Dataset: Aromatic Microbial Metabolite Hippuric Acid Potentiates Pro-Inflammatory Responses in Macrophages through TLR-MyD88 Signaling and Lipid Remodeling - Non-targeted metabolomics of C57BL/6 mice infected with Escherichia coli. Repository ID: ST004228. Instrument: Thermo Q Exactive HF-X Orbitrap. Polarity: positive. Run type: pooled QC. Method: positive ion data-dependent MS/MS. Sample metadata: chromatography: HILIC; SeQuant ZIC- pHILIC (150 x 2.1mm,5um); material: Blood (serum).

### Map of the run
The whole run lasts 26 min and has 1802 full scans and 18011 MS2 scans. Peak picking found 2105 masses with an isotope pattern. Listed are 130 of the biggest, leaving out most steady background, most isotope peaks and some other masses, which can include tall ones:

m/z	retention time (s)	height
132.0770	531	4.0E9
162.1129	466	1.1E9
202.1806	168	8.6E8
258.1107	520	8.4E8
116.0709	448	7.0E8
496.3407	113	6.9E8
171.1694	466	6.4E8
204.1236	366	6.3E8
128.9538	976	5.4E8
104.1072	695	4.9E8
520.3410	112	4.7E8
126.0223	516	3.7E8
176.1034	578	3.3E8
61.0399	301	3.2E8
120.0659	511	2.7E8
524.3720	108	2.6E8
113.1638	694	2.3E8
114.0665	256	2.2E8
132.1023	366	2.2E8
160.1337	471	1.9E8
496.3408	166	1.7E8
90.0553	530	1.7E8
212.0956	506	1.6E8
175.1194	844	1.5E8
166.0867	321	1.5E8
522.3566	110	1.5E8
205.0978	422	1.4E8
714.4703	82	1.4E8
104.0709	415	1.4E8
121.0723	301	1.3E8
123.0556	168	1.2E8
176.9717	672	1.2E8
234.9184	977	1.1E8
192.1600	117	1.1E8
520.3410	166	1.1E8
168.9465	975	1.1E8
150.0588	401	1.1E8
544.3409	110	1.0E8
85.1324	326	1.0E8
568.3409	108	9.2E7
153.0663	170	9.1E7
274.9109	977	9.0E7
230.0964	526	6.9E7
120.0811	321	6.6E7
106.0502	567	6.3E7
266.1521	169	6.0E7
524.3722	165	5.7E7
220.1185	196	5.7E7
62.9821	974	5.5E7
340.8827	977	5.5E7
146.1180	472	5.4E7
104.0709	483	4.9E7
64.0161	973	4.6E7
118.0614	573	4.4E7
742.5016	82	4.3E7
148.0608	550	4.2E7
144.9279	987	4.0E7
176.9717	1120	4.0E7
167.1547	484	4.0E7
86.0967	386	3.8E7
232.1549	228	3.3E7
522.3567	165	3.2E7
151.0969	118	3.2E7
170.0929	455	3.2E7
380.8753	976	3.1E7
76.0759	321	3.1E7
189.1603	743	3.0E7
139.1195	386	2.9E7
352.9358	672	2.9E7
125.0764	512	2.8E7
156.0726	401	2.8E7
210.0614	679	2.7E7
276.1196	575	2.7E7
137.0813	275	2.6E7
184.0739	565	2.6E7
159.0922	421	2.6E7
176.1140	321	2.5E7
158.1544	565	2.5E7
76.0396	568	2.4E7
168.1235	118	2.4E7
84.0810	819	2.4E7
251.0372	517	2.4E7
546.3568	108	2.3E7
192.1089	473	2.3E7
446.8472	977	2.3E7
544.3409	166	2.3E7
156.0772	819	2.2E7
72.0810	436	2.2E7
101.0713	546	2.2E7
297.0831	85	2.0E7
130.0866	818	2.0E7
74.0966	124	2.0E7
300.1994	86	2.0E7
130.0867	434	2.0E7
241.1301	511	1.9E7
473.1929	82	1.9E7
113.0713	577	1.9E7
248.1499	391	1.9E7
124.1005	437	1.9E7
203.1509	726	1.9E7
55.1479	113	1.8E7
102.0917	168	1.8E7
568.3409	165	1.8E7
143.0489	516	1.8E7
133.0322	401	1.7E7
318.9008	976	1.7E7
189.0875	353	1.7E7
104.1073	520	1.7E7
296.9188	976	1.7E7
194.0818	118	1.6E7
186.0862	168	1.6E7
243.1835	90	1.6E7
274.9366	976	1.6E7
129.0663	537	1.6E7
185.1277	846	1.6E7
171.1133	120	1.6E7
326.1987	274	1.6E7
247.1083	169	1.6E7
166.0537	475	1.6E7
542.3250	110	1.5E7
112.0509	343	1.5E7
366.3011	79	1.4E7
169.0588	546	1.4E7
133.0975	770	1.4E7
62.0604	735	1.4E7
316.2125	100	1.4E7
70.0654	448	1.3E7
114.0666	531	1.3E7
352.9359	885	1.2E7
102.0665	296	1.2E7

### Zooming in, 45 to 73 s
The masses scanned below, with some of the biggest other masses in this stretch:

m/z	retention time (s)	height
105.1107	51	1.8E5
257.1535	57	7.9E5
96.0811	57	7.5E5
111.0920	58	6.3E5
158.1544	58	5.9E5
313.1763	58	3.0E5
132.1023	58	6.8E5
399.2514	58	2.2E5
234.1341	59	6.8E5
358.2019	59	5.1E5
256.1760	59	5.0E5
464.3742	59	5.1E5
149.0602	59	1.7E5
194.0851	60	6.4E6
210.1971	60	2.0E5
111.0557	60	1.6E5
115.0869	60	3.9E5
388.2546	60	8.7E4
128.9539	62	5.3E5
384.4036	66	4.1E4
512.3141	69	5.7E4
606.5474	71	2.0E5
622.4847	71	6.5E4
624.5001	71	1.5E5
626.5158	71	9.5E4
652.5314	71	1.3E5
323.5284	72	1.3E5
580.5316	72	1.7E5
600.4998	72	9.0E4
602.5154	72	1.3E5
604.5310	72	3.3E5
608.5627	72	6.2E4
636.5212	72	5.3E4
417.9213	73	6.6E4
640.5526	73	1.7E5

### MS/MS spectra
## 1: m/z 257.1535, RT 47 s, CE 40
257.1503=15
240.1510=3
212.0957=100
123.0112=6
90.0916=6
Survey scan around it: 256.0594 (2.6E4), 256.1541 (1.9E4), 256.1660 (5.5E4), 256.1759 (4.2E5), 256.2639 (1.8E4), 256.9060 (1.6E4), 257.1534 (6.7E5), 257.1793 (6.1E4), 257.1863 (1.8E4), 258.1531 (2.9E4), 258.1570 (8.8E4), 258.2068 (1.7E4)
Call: Mass differences fit C2H7N to 212.0957. Low-mass fragments fit 90.0916 C4H12NO+.

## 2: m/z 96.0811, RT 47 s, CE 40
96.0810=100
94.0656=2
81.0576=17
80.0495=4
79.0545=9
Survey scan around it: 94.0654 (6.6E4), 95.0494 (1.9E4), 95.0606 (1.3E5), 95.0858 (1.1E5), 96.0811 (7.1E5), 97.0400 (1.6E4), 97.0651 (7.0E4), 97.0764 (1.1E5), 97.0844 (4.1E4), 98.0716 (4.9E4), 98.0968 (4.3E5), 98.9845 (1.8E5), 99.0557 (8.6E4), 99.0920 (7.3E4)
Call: Ion C6H10N+, likely [M+H]+ of C6H9N; structure open. Estimated probability 0.94.
Peaks: 79.0545 C6H7+ (NH3 lost) | 80.0495 C5H6N+ (CH4 lost) | 96.0810 precursor
Ranked candidates for C6H9N [M+H]+: 2,5-Dimethyl-1H-pyrrole, Cc1ccc(C)[nH]1: 0.15 | 2,4-dimethyl-1H-pyrrole, Cc1c[nH]c(C)c1: 0.06 | 2,3-dimethyl-1H-pyrrole, Cc1cc[nH]c1C: 0.05 | 3,4-dimethyl-1H-pyrrole, Cc1c[nH]cc1C: 0.03 | something else: 0.71

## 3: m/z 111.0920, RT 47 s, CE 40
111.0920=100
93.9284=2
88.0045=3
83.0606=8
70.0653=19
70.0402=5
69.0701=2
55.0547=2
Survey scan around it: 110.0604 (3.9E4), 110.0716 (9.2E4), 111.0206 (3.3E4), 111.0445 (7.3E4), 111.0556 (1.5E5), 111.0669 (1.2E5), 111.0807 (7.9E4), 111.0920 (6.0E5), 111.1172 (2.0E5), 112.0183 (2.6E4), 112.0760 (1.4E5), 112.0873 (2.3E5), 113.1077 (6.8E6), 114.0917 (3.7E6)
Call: Composition C6H11N2+; not identified further. Estimated probability 0.99.
Peaks: 55.0547 C4H7+ (C2H4N2 lost) | 69.0701 C5H9+ (CH2N2 lost) | 70.0653 C4H8N+ (C2H3N lost) | 83.0606 C4H7N2+ (C2H4 lost) | 111.0920 precursor

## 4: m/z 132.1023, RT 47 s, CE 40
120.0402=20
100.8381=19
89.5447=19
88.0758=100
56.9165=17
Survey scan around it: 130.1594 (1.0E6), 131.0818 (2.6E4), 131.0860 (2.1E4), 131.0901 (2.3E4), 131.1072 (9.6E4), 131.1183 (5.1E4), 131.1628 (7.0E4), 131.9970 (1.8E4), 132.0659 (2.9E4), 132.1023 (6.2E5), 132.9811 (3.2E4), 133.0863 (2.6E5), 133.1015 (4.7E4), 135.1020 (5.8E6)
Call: Composition C6H14NO2+; not identified further. Estimated probability 0.99.
Peaks: 88.0758 C4H10NO+ (C2H4O lost)

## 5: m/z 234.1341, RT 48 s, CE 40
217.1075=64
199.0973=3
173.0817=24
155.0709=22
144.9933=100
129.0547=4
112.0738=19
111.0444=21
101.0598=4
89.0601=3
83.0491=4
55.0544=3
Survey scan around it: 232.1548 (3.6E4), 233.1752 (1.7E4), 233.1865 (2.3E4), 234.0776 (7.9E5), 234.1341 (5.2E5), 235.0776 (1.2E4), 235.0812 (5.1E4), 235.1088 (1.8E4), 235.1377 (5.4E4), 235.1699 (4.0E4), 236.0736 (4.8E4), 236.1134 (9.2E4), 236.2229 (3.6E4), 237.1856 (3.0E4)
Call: Composition C10H20NO5+; not identified further. Estimated probability 1.00. The spectrum may be mixed.
Peaks: 83.0491 C5H7O+ (C5H13NO4 lost) | 101.0598 C5H9O2+ (C5H11NO3 lost) | 111.0444 C6H7O2+ | 129.0547 C6H9O3+ (C4H11NO2 lost) | 155.0709 C8H11O3+ | 173.0817 C8H13O4+ (C2H7NO lost) | 217.1075 C10H17O5+ (NH3 lost)

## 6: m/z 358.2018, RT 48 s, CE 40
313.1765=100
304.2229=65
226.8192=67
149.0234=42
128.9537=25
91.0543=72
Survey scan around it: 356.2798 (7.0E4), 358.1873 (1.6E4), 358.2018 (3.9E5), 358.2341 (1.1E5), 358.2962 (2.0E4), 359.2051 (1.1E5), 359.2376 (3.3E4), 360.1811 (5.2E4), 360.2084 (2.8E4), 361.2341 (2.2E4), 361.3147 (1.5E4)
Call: Low-mass fragments fit 149.0234 C8H5O3+, 91.0543 C7H7+.

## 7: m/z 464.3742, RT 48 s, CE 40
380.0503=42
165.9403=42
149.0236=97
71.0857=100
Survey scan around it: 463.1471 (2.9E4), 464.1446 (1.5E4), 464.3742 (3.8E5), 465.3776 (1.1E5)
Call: Composition C28H50NO4+; not identified further. Estimated probability 0.92.
Peaks: 71.0857 C5H11+ | 149.0236 C8H5O3+

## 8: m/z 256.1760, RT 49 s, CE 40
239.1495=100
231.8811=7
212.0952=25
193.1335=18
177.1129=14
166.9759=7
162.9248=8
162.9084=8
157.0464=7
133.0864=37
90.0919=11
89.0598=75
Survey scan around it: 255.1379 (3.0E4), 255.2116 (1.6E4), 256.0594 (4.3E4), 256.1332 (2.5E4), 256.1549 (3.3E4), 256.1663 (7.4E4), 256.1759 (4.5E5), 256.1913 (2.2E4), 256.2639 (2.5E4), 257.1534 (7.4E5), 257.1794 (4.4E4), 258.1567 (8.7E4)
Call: Likely pentaethylene glycol, OCCOCCOCCOCCOCCO or a close isomer (C10H22O6, [M+NH4]+). Estimated probability 0.71.
Peaks: 89.0598 C4H9O2+ | 133.0864 C6H13O3+ | 177.1129 C8H17O4+ | 239.1495 C10H23O6+ (NH3 lost)
Ranked candidates for C10H22O6 [M+NH4]+: pentaethylene glycol, OCCOCCOCCOCCOCCO: 0.44 | something else: 0.56

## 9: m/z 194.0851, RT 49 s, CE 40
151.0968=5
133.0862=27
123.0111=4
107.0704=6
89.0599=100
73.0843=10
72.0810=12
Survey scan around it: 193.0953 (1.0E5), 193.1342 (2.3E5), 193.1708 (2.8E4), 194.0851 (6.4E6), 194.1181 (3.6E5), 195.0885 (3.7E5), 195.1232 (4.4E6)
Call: Ion formula probably C7H16NO3S+. Estimated probability 0.73.
Peaks: 72.0810 C4H10N+ (C3H6O3S lost) | 89.0599 C4H9O2+ (C3H7NOS lost) | 107.0704 C4H11O3+ (C3H5NS lost) | 133.0862 C6H13O3+ (CH3NS lost)

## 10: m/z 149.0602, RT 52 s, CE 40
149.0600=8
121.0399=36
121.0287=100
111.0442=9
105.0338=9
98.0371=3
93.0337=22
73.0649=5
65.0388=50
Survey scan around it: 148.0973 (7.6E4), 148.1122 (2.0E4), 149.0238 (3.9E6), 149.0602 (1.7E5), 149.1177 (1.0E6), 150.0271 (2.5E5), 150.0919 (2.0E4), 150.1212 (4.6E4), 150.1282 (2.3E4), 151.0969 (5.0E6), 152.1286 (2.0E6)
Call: Composition C9H9O2+; not identified further. Estimated probability 1.00.
Peaks: 65.0388 C5H5+ (C4H4O2 lost) | 93.0337 C6H5O+ (C3H4O lost) | 105.0338 C7H5O+ (C2H4O lost) | 111.0442 C6H7O2+ (C3H2 lost) | 121.0287 C7H5O2+ (C2H4 lost) | 149.0600 precursor
Ranked candidates for C9H10O3 [M+H-H2O]+: Ethyl salicylate, CCOC(=O)c1ccccc1O: 0.20 | 2-Ethoxybenzoic acid, CCOc1ccccc1C(=O)O: 0.03 | something else: 0.77

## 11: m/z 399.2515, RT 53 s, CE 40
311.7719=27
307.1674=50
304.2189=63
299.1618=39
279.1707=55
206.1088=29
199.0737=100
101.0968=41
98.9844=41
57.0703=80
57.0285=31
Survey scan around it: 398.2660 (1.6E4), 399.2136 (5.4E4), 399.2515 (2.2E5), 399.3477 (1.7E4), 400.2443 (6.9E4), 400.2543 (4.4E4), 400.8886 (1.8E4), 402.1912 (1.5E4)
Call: [M+H]+ of C18H39O7P; best candidate, uncertain: Tri(butoxyethyl)phosphate, CCCCOCCOP(=O)(OCCOCCCC)OCCOCCCC. Estimated probability 0.66. Class: Organic phosphoric acids and derivatives.
Peaks: 57.0703 C4H9+ | 98.9844 H4O4P+ | 101.0968 C6H13O+ | 199.0737 C6H16O5P+ | 299.1618 C12H28O6P+ (C6H12O lost)
Ranked candidates for C18H39O7P [M+H]+: Tri(butoxyethyl)phosphate, CCCCOCCOP(=O)(OCCOCCCC)OCCOCCCC: 0.66 | tris(pentan-3-yloxymethyl) phosphate, CCC(CC)OCOP(=O)(OCOC(CC)CC)OCOC(CC)CC: 0.03 | something else: 0.31

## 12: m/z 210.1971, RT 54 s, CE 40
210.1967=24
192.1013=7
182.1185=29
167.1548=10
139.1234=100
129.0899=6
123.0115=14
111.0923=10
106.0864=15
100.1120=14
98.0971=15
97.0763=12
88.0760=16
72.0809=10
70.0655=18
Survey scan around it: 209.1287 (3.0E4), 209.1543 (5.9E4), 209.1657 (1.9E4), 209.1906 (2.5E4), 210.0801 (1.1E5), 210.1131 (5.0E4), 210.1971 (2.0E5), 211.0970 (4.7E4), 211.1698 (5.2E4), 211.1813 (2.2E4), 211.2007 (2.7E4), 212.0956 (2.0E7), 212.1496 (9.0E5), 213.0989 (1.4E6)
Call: Ion formula probably C12H24N3+. Estimated probability 0.51. The spectrum may be mixed.
Peaks: 70.0655 C4H8N+ (C8H16N2 lost) | 72.0809 C4H10N+ (C8H14N2 lost) | 97.0763 C5H9N2+ (C7H15N lost) | 98.0971 C6H12N+ (C6H12N2 lost) | 100.1120 C6H14N+ (C6H10N2 lost) | 111.0923 C6H11N2+ (C6H13N lost) | 139.1234 C8H15N2+ (C4H9N lost) | 167.1548 C10H19N2+ (C2H5N lost) | 210.1967 precursor

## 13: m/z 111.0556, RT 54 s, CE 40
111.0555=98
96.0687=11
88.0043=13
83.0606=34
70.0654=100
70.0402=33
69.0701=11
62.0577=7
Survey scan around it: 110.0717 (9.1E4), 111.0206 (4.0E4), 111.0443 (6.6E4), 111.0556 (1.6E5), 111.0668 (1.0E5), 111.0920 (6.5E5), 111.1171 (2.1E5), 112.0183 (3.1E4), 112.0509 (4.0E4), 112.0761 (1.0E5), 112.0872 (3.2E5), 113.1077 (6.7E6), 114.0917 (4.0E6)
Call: Ion C5H7N2O+, likely [M+H]+ of C5H6N2O; structure open. The spectrum may be mixed.

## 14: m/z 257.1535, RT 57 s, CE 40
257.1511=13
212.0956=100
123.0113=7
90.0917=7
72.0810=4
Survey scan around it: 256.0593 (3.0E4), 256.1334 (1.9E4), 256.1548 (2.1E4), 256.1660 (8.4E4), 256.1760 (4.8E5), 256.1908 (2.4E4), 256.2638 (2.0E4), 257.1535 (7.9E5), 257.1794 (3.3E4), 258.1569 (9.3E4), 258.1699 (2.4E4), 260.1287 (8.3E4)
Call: Mass differences fit C2H7N to 212.0956. Low-mass fragments fit 90.0917 C4H12NO+.

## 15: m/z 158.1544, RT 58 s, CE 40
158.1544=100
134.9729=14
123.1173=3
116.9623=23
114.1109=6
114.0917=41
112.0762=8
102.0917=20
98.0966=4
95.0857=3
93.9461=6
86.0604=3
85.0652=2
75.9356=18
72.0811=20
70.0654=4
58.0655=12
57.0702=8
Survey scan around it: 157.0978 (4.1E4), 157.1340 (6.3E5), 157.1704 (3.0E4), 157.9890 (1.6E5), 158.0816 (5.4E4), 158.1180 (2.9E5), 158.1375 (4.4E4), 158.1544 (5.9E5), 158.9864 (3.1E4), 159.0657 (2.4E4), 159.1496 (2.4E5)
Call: Ion C9H20NO+, likely [M+H]+ of C9H19NO; structure open. Estimated probability 0.89. The spectrum may be mixed.
Peaks: 57.0702 C4H9+ (C5H11NO lost) | 58.0655 C3H8N+ (C6H12O lost) | 70.0654 C4H8N+ (C5H12O lost) | 72.0811 C4H10N+ (C5H10O lost) | 85.0652 C5H9O+ (C4H11N lost) | 86.0604 C4H8NO+ (C5H12 lost) | 95.0857 C7H11+ | 98.0966 C6H12N+ (C3H8O lost) | 102.0917 C5H12NO+ (C4H8 lost) | 114.0917 C6H12NO+ (C3H8 lost) | 123.1173 C9H15+ (H2O + NH3 lost) | 158.1544 precursor

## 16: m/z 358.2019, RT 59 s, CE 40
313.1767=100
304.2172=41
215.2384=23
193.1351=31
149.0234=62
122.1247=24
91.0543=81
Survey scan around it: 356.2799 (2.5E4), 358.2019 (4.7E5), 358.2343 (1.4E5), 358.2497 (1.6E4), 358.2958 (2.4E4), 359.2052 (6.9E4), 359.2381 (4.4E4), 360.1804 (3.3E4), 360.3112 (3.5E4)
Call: Ion formula probably C21H28NO4+. Much of the strong signal is not assigned to this ion.

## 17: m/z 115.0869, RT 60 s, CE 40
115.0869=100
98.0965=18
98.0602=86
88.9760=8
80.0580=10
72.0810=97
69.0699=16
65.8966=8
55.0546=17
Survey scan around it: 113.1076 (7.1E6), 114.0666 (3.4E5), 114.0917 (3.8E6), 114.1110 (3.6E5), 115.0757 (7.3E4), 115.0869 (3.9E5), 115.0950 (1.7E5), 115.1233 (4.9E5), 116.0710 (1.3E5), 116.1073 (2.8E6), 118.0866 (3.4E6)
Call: Mass differences fit NH3 to 98.0602, HNCO to 72.0810. Candidate ion formulas, none certain: C5H11N2O+, score 0.94. Top candidate: [M+H]+ of C5H10N2O. Under C5H11N2O+: fragment formulas: 98.0602 C5H8NO+, 72.0810 C4H10N+, 55.0546 C4H7+. The spectrum may be mixed.

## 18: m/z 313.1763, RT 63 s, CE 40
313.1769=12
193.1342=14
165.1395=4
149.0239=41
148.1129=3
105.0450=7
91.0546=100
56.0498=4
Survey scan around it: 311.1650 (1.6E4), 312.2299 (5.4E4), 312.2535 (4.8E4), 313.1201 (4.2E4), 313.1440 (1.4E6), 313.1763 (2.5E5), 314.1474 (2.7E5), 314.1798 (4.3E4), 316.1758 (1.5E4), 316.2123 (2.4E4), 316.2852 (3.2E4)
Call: Candidate ion formulas, none certain: C15H25N2O5+, score 0.95. Top candidate: [M+H]+ of C15H24N2O5. Under C15H25N2O5+: fragment formulas: 193.1342 C11H17N2O+, 149.0239 C8H5O3+, 105.0450 C6H5N2+, 91.0546 C7H7+. The spectrum may be mixed.

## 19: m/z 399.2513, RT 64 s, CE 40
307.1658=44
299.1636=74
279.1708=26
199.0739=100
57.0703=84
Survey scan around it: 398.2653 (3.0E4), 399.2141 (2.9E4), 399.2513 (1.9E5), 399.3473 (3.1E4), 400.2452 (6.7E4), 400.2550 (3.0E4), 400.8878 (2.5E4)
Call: Likely Tri(butoxyethyl)phosphate, CCCCOCCOP(=O)(OCCOCCCC)OCCOCCCC or a close isomer (C18H39O7P, [M+H]+). Estimated probability 0.90.
Peaks: 57.0703 C4H9+ | 199.0739 C6H16O5P+ | 299.1636 C12H28O6P+ (C6H12O lost)
Ranked candidates for C18H39O7P [M+H]+: Tri(butoxyethyl)phosphate, CCCCOCCOP(=O)(OCCOCCCC)OCCOCCCC: 0.53 | tris[1-(2-methylpropoxy)ethyl] phosphate, CC(C)COC(C)OP(=O)(OC(C)OCC(C)C)OC(C)OCC(C)C: 0.06 | something else: 0.41

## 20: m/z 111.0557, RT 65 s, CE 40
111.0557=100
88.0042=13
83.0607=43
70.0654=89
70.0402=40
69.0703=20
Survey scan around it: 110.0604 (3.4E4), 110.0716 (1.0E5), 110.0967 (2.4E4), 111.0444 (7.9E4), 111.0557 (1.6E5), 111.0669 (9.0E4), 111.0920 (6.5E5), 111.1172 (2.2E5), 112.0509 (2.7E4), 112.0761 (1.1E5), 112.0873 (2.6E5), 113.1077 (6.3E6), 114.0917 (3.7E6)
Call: Ion C5H7N2O+, likely [M+H]+ of C5H6N2O; structure open. The spectrum may be mixed.

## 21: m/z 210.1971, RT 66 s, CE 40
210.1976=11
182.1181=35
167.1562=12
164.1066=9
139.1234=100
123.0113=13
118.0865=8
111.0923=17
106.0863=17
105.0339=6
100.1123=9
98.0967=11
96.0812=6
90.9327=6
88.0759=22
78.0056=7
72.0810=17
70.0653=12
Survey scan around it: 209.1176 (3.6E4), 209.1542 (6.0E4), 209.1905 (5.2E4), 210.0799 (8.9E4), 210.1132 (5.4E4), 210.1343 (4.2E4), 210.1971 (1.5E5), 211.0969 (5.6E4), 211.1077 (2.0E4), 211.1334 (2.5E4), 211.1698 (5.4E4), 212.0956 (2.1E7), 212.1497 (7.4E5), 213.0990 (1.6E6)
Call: Ion formula probably C12H24N3+. Estimated probability 0.51. The spectrum may be mixed.
Peaks: 70.0653 C4H8N+ (C8H16N2 lost) | 72.0810 C4H10N+ (C8H14N2 lost) | 96.0812 C6H10N+ (C6H14N2 lost) | 98.0967 C6H12N+ (C6H12N2 lost) | 100.1123 C6H14N+ (C6H10N2 lost) | 111.0923 C6H11N2+ (C6H13N lost) | 139.1234 C8H15N2+ (C4H9N lost) | 210.1976 precursor

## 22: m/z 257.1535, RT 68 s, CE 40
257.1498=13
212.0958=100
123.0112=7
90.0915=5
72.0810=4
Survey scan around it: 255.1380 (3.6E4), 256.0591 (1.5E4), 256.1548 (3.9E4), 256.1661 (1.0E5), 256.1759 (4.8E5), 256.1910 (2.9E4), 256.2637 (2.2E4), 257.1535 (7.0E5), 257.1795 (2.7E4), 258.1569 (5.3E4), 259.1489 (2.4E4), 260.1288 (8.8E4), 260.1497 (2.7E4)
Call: Mass differences fit C2H7N to 212.0958. Low-mass fragments fit 90.0915 C4H12NO+.

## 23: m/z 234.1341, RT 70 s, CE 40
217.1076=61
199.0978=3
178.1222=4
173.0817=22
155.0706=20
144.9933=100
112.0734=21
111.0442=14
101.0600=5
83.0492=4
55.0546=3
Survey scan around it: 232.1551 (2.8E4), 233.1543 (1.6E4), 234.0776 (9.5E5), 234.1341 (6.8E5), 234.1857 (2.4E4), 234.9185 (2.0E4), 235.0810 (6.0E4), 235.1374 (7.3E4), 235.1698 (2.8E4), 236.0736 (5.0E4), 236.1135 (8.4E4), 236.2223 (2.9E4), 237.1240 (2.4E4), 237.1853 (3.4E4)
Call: Composition C10H20NO5+; not identified further. The spectrum may be mixed.

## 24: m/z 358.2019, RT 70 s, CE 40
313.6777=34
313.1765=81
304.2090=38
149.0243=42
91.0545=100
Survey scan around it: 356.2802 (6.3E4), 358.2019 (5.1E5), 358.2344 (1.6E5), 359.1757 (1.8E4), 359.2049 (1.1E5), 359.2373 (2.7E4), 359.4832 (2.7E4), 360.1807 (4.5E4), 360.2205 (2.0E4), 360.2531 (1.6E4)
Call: Composition C21H28NO4+; not identified further. Much of the strong signal is not assigned to this ion.

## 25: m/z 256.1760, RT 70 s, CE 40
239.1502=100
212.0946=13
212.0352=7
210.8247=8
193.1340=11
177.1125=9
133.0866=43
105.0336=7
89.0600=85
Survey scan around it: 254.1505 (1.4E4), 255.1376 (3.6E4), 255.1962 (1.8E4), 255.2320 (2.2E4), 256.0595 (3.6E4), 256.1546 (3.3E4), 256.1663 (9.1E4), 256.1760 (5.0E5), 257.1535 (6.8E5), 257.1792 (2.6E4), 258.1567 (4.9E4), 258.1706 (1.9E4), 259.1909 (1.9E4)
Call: Likely pentaethylene glycol, OCCOCCOCCOCCOCCO or a close isomer (C10H22O6, [M+NH4]+). Estimated probability 0.73.
Peaks: 89.0600 C4H9O2+ | 105.0336 C7H5O+ | 133.0866 C6H13O3+ | 177.1125 C8H17O4+ | 239.1502 C10H23O6+ (NH3 lost)
Ranked candidates for C10H22O6 [M+NH4]+: pentaethylene glycol, OCCOCCOCCOCCOCCO: 0.45 | something else: 0.55

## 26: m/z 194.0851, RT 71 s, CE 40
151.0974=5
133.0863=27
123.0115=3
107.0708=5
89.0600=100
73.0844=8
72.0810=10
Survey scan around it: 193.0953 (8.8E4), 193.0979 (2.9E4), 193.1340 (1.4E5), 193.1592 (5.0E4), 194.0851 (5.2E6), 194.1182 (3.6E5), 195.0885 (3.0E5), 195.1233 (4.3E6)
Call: Composition C7H16NO3S+; not identified further. Estimated probability 0.90.
Peaks: 72.0810 C4H10N+ (C3H6O3S lost) | 89.0600 C4H9O2+ (C3H7NOS lost) | 107.0708 C4H11O3+ (C3H5NS lost) | 133.0863 C6H13O3+ (CH3NS lost)

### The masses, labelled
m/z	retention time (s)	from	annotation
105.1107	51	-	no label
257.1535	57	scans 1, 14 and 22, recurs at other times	no label (perhaps background, or a peak's tail)
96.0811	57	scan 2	probably C6H9N [M+H]+
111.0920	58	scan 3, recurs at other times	C6H11N2+ (perhaps background, or a peak's tail)
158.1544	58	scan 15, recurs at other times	probably C9H19NO [M+H]+ (the spectrum may be mixed) (perhaps background, or a peak's tail)
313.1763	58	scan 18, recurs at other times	no label (perhaps background, or a peak's tail)
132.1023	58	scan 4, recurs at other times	C6H14NO2+ (perhaps background, or a peak's tail)
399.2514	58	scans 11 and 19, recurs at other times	likely Tri(butoxyethyl)phosphate or an isomer, C18H39O7P [M+H]+, usually a lab contaminant (perhaps background, or a peak's tail)
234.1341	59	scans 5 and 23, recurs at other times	C10H20NO5+ (the spectrum may be mixed) (perhaps background, or a peak's tail)
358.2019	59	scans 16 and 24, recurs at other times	tentatively C21H28NO4+ (the spectrum may be mixed) (perhaps background, or a peak's tail)
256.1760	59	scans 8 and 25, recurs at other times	likely pentaethylene glycol or an isomer, C10H22O6 [M+NH4]+, usually a lab contaminant (perhaps background, or a peak's tail)
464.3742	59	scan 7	C28H50NO4+
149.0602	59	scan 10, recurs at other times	C9H9O2+ (perhaps background, or a peak's tail)
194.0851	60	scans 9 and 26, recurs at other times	tentatively C7H16NO3S+ (perhaps background, or a peak's tail)
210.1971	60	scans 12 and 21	tentatively C12H24N3+ (the spectrum may be mixed)
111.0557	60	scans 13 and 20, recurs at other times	probably C5H6N2O [M+H]+ (the spectrum may be mixed) (perhaps background, or a peak's tail)
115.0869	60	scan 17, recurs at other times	no label (perhaps background, or a peak's tail)
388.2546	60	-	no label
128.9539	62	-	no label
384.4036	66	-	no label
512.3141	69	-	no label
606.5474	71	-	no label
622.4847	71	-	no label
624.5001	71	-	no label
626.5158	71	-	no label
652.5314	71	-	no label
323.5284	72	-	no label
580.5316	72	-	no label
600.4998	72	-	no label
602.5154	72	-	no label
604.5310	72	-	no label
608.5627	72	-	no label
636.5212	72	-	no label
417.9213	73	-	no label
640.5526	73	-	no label